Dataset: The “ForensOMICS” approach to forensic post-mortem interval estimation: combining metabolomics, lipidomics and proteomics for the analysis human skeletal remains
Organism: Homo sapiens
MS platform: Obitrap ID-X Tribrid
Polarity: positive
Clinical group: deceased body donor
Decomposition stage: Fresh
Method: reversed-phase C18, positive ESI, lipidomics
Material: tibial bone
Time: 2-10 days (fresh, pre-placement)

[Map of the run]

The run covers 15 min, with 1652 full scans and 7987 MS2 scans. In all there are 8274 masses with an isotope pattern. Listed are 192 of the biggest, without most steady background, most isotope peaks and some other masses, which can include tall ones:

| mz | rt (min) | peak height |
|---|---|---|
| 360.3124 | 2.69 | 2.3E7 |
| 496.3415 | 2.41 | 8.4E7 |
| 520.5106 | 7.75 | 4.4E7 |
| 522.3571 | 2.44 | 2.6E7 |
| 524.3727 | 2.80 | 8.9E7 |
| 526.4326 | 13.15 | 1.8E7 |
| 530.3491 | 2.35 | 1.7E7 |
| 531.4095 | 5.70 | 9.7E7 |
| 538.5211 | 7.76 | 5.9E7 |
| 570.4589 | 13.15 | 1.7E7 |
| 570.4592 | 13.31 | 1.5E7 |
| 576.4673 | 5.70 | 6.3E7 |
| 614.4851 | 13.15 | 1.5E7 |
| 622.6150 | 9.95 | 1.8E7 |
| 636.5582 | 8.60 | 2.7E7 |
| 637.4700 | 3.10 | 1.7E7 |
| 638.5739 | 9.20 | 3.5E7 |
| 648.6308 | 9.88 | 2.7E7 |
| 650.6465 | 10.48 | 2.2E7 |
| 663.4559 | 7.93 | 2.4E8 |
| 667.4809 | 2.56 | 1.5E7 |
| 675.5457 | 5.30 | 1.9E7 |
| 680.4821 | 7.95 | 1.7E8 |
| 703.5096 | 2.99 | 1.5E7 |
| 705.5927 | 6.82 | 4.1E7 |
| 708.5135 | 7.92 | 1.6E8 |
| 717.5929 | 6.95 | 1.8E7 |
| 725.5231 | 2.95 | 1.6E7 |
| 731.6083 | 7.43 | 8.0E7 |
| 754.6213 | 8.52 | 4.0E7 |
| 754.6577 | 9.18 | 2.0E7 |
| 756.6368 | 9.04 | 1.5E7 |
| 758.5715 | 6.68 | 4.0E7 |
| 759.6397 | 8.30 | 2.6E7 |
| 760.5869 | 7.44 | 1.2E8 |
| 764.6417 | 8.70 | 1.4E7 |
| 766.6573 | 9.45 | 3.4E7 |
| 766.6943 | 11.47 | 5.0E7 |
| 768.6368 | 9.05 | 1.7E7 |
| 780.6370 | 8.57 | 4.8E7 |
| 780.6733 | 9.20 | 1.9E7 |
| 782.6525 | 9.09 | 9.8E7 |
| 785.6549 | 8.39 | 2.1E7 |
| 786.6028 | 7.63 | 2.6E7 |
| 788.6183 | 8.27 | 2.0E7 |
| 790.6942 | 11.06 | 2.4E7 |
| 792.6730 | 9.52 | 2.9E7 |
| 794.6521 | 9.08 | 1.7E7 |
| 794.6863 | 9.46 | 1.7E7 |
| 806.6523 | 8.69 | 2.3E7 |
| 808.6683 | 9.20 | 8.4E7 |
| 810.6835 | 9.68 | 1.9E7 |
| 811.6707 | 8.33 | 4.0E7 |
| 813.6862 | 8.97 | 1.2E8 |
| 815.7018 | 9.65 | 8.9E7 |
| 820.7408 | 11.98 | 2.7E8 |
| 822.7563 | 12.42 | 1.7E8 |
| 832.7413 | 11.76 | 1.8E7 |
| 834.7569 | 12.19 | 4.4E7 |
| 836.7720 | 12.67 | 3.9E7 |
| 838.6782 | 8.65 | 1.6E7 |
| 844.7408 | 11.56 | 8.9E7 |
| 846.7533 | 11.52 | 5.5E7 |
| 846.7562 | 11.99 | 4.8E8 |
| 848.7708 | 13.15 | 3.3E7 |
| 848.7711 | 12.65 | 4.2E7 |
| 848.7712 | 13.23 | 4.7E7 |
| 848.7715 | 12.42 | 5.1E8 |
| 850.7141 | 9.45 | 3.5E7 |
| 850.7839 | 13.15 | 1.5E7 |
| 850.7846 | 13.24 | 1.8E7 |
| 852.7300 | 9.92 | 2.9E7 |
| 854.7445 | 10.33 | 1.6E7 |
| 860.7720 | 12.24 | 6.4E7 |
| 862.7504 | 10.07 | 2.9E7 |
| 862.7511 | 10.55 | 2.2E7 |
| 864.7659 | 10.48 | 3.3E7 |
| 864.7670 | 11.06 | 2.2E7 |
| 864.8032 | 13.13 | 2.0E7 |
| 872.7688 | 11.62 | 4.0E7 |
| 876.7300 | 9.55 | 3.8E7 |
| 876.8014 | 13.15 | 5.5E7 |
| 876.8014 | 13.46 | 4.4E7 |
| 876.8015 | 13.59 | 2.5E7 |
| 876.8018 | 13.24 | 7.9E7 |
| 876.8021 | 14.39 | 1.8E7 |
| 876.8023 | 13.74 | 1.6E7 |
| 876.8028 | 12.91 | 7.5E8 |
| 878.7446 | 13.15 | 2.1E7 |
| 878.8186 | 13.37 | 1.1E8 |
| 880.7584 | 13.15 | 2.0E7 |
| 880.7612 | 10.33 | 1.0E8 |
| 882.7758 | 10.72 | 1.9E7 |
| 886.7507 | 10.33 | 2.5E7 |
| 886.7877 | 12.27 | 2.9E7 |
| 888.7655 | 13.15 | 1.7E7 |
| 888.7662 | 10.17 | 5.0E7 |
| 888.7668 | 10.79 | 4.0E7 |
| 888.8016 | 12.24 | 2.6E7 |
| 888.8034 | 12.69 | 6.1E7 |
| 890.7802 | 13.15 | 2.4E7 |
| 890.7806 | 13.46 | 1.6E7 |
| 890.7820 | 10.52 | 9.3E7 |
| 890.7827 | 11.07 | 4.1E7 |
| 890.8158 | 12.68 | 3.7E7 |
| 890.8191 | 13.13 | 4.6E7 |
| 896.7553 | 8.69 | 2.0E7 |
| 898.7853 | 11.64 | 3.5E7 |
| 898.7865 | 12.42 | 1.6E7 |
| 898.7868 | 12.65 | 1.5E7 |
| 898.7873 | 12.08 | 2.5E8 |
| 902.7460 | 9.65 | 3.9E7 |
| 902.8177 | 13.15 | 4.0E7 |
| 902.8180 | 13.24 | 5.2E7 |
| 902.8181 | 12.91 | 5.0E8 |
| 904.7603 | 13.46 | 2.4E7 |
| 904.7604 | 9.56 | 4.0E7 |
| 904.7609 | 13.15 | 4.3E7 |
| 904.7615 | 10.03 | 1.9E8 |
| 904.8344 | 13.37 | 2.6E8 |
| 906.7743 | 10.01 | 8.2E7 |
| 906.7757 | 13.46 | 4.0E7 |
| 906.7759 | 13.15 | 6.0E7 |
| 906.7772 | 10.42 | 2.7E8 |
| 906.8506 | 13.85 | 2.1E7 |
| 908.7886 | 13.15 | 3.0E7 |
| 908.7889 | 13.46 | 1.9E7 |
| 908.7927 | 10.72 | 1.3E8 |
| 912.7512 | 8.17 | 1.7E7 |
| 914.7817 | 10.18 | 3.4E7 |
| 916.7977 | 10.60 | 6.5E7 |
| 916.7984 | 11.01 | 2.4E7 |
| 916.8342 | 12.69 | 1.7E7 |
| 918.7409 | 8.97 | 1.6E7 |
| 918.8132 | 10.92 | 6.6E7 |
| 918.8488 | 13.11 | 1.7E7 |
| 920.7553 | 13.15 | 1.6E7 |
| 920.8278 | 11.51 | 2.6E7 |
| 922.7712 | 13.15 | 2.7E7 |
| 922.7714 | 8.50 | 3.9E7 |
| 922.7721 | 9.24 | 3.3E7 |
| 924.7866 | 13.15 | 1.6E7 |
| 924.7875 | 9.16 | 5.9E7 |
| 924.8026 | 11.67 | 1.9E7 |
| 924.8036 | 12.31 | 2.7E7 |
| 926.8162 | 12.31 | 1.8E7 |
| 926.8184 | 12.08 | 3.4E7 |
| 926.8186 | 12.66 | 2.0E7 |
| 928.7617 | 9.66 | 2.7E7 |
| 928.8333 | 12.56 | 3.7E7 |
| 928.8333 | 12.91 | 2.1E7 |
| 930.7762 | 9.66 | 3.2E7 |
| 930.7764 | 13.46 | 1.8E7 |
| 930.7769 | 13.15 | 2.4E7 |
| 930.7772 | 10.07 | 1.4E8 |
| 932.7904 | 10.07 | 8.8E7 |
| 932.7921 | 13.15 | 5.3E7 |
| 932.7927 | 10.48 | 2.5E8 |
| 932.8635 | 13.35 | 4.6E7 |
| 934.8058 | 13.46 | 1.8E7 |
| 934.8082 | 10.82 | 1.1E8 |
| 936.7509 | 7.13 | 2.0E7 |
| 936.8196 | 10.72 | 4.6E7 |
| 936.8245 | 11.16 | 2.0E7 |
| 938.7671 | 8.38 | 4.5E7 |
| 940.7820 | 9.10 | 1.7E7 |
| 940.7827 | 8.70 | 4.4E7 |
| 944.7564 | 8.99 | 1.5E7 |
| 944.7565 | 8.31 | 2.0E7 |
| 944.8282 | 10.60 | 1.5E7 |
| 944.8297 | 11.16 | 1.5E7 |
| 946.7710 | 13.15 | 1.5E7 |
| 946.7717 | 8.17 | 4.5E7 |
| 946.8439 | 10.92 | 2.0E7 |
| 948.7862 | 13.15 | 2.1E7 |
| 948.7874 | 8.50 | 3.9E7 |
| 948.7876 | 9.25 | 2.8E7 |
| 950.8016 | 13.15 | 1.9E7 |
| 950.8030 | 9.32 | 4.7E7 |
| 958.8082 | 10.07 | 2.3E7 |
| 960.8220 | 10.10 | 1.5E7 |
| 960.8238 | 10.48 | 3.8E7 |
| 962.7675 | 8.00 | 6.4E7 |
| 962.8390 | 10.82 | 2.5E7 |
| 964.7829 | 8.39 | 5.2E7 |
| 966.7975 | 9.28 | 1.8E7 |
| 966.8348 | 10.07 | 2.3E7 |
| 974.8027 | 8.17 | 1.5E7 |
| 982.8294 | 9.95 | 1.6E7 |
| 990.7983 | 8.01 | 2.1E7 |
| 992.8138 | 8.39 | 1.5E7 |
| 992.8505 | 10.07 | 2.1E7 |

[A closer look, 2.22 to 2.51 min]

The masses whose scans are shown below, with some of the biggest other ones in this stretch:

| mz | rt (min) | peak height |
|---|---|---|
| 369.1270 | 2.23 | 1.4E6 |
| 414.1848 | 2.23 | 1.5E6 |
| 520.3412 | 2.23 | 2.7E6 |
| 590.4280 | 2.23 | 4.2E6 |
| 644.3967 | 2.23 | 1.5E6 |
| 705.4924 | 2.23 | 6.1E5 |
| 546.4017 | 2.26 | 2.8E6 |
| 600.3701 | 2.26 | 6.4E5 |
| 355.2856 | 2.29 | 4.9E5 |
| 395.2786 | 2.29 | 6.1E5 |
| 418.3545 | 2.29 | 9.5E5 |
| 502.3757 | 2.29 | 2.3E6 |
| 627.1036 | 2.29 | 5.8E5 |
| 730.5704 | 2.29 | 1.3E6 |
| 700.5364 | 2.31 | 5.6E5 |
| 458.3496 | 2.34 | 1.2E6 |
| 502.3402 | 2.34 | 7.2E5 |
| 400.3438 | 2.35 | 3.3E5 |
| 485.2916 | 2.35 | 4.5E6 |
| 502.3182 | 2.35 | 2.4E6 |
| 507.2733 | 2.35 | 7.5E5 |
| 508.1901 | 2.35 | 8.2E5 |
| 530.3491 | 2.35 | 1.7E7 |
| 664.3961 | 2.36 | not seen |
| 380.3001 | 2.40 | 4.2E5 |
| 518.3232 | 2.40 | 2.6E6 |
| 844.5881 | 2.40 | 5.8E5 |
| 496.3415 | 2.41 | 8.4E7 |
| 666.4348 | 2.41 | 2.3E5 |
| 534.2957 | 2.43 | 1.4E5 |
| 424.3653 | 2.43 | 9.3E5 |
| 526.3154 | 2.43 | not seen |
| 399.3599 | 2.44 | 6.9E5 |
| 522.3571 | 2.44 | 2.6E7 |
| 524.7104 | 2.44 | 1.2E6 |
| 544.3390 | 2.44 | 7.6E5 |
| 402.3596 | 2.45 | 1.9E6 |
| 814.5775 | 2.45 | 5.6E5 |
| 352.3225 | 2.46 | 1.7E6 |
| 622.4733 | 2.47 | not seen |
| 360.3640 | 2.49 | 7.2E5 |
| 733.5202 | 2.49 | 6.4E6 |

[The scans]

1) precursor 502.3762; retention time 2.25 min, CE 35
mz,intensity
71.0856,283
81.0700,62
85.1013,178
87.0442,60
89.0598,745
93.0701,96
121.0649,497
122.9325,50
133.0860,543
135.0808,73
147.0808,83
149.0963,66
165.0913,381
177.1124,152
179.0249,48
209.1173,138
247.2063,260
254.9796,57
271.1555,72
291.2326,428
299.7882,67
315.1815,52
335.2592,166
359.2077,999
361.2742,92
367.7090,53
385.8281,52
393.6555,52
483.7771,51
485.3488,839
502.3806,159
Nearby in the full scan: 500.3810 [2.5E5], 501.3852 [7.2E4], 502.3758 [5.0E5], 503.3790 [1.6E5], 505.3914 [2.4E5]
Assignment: Likely formula C27H48O7 ([M+NH4]+, ion C27H52NO7+). Confidence 0.98.
Annotated peaks:
485.3488 = C27H49O7+ (loss of NH3)
359.2077 = C18H31O7+
315.1815 = C16H27O6+
271.1555 = C14H23O5+
247.2063 = C17H27O+
209.1173 = C12H17O3+
165.0913 = C10H13O2+
149.0963 = C10H13O+
147.0808 = C10H11O+
135.0808 = C9H11O+
121.0649 = C8H9O+
93.0701 = C7H9+
87.0442 = C4H7O2+
85.1013 = C6H13+
81.0700 = C6H9+
71.0856 = C5H11+
Possible structures for C27H48O7 [M+NH4]+ (probability):
CCCCCCC(C)(C)c1ccc(OCCOCCOCCOCCOCCOCCO)cc1, p=21%
CCCCCCCCCc1ccc(OCCOCCOCCOCCOCCOCCO)cc1, p=14%
other, p=65%

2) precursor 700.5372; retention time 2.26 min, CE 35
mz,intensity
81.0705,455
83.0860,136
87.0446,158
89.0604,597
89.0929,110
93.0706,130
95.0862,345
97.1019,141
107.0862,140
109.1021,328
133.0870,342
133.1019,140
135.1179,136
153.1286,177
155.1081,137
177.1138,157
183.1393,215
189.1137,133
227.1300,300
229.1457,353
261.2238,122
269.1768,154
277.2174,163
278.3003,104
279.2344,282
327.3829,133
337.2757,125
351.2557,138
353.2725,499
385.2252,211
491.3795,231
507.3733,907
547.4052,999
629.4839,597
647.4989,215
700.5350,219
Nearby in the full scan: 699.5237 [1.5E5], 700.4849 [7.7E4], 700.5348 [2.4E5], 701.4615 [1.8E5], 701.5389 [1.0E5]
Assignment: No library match. No formula scored well. Fragments with one fitting formula: 133.1019 C10H13+, 107.0862 C8H11+, 97.1019 C7H13+, 95.0862 C7H11+, 93.0706 C7H9+, 89.0604 C4H9O2+, 87.0446 C4H7O2+, 83.0860 C6H11+, 81.0705 C6H9+. Possible markers: 89.0604 (polyethylene glycol unit).

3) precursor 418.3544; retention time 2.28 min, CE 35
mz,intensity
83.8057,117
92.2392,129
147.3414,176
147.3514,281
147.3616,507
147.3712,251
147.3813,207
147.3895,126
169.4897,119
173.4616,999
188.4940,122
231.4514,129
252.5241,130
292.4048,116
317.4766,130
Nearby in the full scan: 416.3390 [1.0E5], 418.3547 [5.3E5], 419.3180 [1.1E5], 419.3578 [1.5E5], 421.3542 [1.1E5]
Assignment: Ion formula probably C23H48NO5+. This ion alone may not settle the call. Much of the strong signal is not assigned to this ion.

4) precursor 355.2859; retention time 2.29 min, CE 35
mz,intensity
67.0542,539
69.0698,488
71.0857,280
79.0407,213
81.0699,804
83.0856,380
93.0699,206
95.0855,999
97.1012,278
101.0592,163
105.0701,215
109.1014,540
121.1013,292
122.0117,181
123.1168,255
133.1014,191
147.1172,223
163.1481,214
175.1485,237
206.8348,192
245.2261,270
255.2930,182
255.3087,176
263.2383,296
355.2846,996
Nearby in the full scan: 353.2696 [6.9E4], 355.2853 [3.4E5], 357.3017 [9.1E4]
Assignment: The ion is C21H39O4+. Possibly formed in the source. Confidence 1.00.
Annotated peaks:
355.2846 = C21H39O4+ (precursor)
263.2383 = C18H31O+ (loss of C3H8O3)
245.2261 = C18H29+
175.1485 = C13H19+
163.1481 = C12H19+
147.1172 = C11H15+
133.1014 = C10H13+
123.1168 = C9H15+
109.1014 = C8H13+
105.0701 = C8H9+
101.0592 = C5H9O2+
97.1012 = C7H13+
95.0855 = C7H11+
93.0699 = C7H9+
83.0856 = C6H11+
81.0699 = C6H9+
71.0857 = C5H11+
69.0698 = C5H9+
67.0542 = C5H7+

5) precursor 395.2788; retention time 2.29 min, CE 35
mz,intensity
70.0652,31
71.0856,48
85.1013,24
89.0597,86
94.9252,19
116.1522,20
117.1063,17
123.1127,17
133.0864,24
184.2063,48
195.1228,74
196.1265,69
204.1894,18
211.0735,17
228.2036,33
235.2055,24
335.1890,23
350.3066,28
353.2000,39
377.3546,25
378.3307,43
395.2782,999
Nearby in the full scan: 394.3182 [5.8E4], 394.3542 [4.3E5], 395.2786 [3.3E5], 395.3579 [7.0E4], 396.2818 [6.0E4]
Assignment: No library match. No formula scored well. Fragments with one fitting formula: 133.0864 C6H13O3+, 89.0597 C4H9O2+, 85.1013 C6H13+, 71.0856 C5H11+, 70.0652 C4H8N+. Possible markers: 133.0864 (polyethylene glycol unit), 89.0597 (polyethylene glycol unit), 70.0652 (proline immonium).

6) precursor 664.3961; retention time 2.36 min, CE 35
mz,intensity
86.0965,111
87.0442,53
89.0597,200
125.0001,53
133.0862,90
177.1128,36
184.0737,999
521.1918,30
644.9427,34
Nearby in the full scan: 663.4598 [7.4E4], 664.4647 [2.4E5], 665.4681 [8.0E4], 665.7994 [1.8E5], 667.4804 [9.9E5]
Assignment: Fragments are those of a phosphatidylcholine. Mass fits PC 28:7, C36H58NO8P, as [M+H]+.
Annotated peaks:
184.0737 = C5H15NO4P+
125.0001 = C2H6O4P+
87.0442 = C4H7O2+
86.0965 = C5H12N+

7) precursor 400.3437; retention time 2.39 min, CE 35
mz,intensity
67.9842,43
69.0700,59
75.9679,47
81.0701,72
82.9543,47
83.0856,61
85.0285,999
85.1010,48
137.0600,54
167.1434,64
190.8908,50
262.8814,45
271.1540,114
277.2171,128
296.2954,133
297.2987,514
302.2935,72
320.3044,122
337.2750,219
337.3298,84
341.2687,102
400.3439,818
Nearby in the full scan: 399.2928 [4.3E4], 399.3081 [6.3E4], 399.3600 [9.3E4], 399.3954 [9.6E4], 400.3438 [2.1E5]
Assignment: The ion is C23H46NO4+. Confidence 0.99.
Annotated peaks:
400.3439 = C23H46NO4+ (precursor)
341.2687 = C20H37O4+ (loss of C3H9N)
337.2750 = C21H37O3+
296.2954 = C19H38NO+
167.1434 = C11H19O+
137.0600 = C8H9O2+
85.1010 = C6H13+
85.0285 = C4H5O2+
83.0856 = C6H11+
81.0701 = C6H9+
69.0700 = C5H9+

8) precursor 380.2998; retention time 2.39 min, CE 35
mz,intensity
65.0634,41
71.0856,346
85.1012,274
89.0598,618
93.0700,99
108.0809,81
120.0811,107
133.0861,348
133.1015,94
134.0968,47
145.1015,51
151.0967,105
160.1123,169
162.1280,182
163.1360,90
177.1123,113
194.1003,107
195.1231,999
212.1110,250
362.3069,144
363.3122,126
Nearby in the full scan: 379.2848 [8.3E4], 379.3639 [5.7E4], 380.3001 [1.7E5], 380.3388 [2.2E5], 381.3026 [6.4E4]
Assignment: Likely formula C19H38O6 ([M+NH4]+, ion C19H42NO6+). Confidence 0.83. The spectrum may be mixed.
Annotated peaks:
195.1231 = C8H19O5+
177.1123 = C8H17O4+
162.1280 = C11H16N+
160.1123 = C11H14N+
151.0967 = C6H15O4+
145.1015 = C11H13+
133.1015 = C10H13+
133.0861 = C6H13O3+
93.0700 = C7H9+
89.0598 = C4H9O2+
85.1012 = C6H13+
71.0856 = C5H11+

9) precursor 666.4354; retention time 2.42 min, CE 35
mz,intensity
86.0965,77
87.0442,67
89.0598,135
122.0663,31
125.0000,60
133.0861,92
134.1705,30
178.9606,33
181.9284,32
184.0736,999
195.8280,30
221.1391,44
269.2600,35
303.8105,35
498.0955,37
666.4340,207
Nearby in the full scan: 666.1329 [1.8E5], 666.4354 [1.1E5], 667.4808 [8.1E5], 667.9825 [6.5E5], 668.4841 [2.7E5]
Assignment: Likely formula C33H64NO10P ([M+H]+, ion C33H65NO10P+). Confidence 0.70. Likely class: Glycerophospholipids. The spectrum may be mixed.
Annotated peaks:
666.4340 = C33H65NO10P+ (precursor)
221.1391 = C10H21O5+
184.0736 = C5H15NO4P+
133.0861 = C6H13O3+
125.0000 = C2H6O4P+
89.0598 = C4H9O2+
87.0442 = C4H7O2+
86.0965 = C5H12N+

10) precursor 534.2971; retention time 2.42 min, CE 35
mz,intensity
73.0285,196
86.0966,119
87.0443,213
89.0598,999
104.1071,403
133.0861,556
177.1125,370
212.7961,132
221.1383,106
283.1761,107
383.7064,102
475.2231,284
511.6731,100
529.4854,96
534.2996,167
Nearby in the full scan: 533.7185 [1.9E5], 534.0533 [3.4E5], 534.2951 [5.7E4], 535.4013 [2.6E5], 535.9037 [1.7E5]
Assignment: A weak lead: LPC 16:0, C24H50NO7P, [M+K]+. This ion alone may not settle the call. Confidence 0.63. The spectrum may be mixed.
Annotated peaks:
534.2996 = C24H50KNO7P+ (precursor)
475.2231 = C21H41KO7P+ (loss of C3H9N)
104.1071 = C5H14NO+
87.0443 = C4H7O2+
86.0966 = C5H12N+
73.0285 = C3H5O2+

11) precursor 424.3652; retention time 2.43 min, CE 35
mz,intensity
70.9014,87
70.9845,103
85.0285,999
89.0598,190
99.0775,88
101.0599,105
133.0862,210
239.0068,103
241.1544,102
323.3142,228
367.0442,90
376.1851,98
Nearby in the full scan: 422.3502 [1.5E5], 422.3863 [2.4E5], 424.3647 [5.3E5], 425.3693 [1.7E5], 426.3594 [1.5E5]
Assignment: [M+NH4]+ of C22H46O6; a weak lead is Laureth-5, CCCCCCCCCCCCOCCOCCOCCOCCOCCO or something close to it. This scan alone may not settle the call. Confidence 0.67.
Annotated peaks:
101.0599 = C5H9O2+
85.0285 = C4H5O2+
Possible structures for C22H46O6 [M+NH4]+ (probability):
Laureth-5, CCCCCCCCCCCCOCCOCCOCCOCCOCCO, p=37%
CCCCCCCCCCC(C)OCCOCCOCCOCCOCCO, p=5%
CCCCCCCCC(C)CCOCCOCCOCCOCCOCCO, p=4%
other, p=54%

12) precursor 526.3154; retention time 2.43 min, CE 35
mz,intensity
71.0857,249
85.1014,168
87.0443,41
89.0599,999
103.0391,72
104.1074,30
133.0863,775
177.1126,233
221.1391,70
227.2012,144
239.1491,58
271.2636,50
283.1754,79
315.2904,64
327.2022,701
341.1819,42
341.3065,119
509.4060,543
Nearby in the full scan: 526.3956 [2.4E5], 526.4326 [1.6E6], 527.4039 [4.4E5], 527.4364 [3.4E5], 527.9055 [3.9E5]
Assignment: Ion formula probably C24H49NO9P+. Confidence 0.87.
Annotated peaks:
341.3065 = C21H41O3+
315.2904 = C19H39O3+
271.2636 = C17H35O2+
239.1491 = C10H23O6+
227.2012 = C14H27O2+
221.1391 = C10H21O5+
177.1126 = C8H17O4+
133.0863 = C6H13O3+
103.0391 = C4H7O3+
89.0599 = C4H9O2+
87.0443 = C4H7O2+
85.1014 = C6H13+
71.0857 = C5H11+

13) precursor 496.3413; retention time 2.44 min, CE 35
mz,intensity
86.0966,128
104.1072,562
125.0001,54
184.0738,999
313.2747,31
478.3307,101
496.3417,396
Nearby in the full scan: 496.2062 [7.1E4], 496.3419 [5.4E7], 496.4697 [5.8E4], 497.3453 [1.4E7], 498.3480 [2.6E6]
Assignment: Elutes with scan 10, and together they fit one molecule, C24H50NO7P, as [M+K]+ there and [M+H]+ here. [M+H]+ of LPC 16:0, C24H50NO7P (rule-based lipid annotation).
Annotated peaks:
496.3417 = C24H51NO7P+ (precursor)
478.3307 = C24H49NO6P+ (loss of H2O)
184.0738 = C5H15NO4P+
125.0001 = C2H6O4P+
104.1072 = C5H14NO+
86.0966 = C5H12N+

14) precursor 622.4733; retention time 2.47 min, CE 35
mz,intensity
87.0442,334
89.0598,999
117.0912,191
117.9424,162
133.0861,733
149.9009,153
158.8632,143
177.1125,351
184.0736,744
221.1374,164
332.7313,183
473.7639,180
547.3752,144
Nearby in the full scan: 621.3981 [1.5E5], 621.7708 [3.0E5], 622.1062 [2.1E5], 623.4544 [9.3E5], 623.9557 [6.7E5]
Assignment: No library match. No formula scored well. Fragments with one fitting formula: 133.0861 C6H13O3+, 117.0912 C6H13O2+, 89.0598 C4H9O2+, 87.0442 C4H7O2+. Possible markers: 133.0861 (polyethylene glycol unit), 89.0598 (polyethylene glycol unit).

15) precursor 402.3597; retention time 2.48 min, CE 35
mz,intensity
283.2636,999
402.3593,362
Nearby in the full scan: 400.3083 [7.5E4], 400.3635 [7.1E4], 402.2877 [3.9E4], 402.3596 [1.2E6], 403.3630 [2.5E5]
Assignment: The ion is C23H48NO4+. This scan alone may not settle the call. Confidence 0.97.
Annotated peaks:
402.3593 = C23H48NO4+ (precursor)
283.2636 = C18H35O2+
Possible structures for C23H48NO4 [M]+ (probability):
2-hexadecanoyloxyethyl-bis(2-hydroxyethyl)-methylazanium, CCCCCCCCCCCCCCCC(=O)OCC[N+](C)(CCO)CCO, p=33%
other, p=67%

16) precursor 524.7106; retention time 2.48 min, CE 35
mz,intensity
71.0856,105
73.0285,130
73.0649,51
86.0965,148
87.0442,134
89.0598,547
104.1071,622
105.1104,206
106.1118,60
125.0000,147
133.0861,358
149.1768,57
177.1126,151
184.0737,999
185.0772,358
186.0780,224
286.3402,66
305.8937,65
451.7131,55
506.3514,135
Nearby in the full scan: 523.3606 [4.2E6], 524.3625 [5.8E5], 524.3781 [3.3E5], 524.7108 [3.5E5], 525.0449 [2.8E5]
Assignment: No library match. No formula scored well. Fragments with one fitting formula: 133.0861 C6H13O3+, 104.1071 C5H14NO+, 89.0598 C4H9O2+, 87.0442 C4H7O2+, 86.0965 C5H12N+, 73.0649 C4H9O+, 73.0285 C3H5O2+, 71.0856 C5H11+. Possible markers: 133.0861 (polyethylene glycol unit), 104.1071 (choline), 89.0598 (polyethylene glycol unit). The spectrum may be mixed.

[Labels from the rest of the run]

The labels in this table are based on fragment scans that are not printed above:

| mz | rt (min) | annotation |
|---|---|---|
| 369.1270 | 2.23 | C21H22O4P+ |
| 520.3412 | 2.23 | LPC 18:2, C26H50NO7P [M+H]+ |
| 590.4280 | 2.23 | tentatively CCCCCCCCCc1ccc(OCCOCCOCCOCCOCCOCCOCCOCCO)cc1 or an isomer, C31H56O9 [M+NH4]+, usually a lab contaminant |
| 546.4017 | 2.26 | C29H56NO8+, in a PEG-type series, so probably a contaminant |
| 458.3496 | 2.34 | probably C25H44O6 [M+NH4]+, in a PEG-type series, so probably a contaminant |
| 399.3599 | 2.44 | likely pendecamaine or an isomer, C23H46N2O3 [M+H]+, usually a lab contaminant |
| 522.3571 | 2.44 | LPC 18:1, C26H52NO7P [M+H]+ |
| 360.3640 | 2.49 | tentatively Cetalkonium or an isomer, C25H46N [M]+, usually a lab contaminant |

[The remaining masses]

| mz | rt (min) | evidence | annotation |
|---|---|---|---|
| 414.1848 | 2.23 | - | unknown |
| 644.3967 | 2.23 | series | likely a PEG-type polymer or detergent, in a series with steps of C2H4O |
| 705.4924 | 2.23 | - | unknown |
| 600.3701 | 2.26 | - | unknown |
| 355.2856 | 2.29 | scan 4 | C21H39O4+ |
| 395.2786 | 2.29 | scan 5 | unknown |
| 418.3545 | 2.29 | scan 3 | tentatively C23H48NO5+ (the spectrum may be mixed) |
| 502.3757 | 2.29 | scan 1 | probably C27H48O7 [M+NH4]+, in a PEG-type series, so probably a contaminant |
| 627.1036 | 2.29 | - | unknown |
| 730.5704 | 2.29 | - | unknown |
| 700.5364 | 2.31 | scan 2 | unknown |
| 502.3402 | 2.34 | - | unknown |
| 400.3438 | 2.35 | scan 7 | C23H46NO4+ |
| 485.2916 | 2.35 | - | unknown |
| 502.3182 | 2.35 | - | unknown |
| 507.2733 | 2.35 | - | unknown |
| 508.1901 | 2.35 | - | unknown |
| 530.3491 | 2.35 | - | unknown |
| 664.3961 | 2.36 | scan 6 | PC 28:7, C36H58NO8P [M+H]+ (not in the survey scan, so doubtful) |
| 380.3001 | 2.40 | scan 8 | probably C19H38O6 [M+NH4]+ (the spectrum may be mixed) |
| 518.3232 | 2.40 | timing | probably [M+Na]+ of the molecule that gives 496.3415 (LPC 16:0) |
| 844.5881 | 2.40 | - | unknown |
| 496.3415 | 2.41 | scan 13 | LPC 16:0, C24H50NO7P [M+H]+ |
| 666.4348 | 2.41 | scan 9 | probably C33H64NO10P [M+H]+ (the spectrum may be mixed) |
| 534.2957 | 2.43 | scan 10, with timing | probably [M+K]+ of the molecule that gives 496.3415 (LPC 16:0) |
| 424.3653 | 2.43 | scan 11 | tentatively Laureth-5 or an isomer, C22H46O6 [M+NH4]+, usually a lab contaminant |
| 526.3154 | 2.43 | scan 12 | tentatively C24H49NO9P+ (not in the survey scan, so doubtful) |
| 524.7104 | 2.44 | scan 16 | unknown |
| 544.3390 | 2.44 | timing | probably [M+Na]+ of the molecule that gives 522.3571 (LPC 18:1) |
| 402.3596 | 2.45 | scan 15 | probably C23H48NO4+ |
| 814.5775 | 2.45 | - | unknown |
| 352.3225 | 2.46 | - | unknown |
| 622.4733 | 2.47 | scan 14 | unknown |
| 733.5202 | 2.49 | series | likely a PEG-type polymer or detergent, in a series with steps of C2H4O |

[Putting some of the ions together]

- At 2.41 min, 3 masses probably come from one molecule, LPC 16:0 (C24H50NO7P): 496.3415 [M+H]+, 518.3232 [M+Na]+ and 534.2957 [M+K]+.
- At 2.44 min, 2 masses probably come from one molecule, LPC 18:1 (C26H52NO7P): 522.3571 [M+H]+ and 544.3390 [M+Na]+.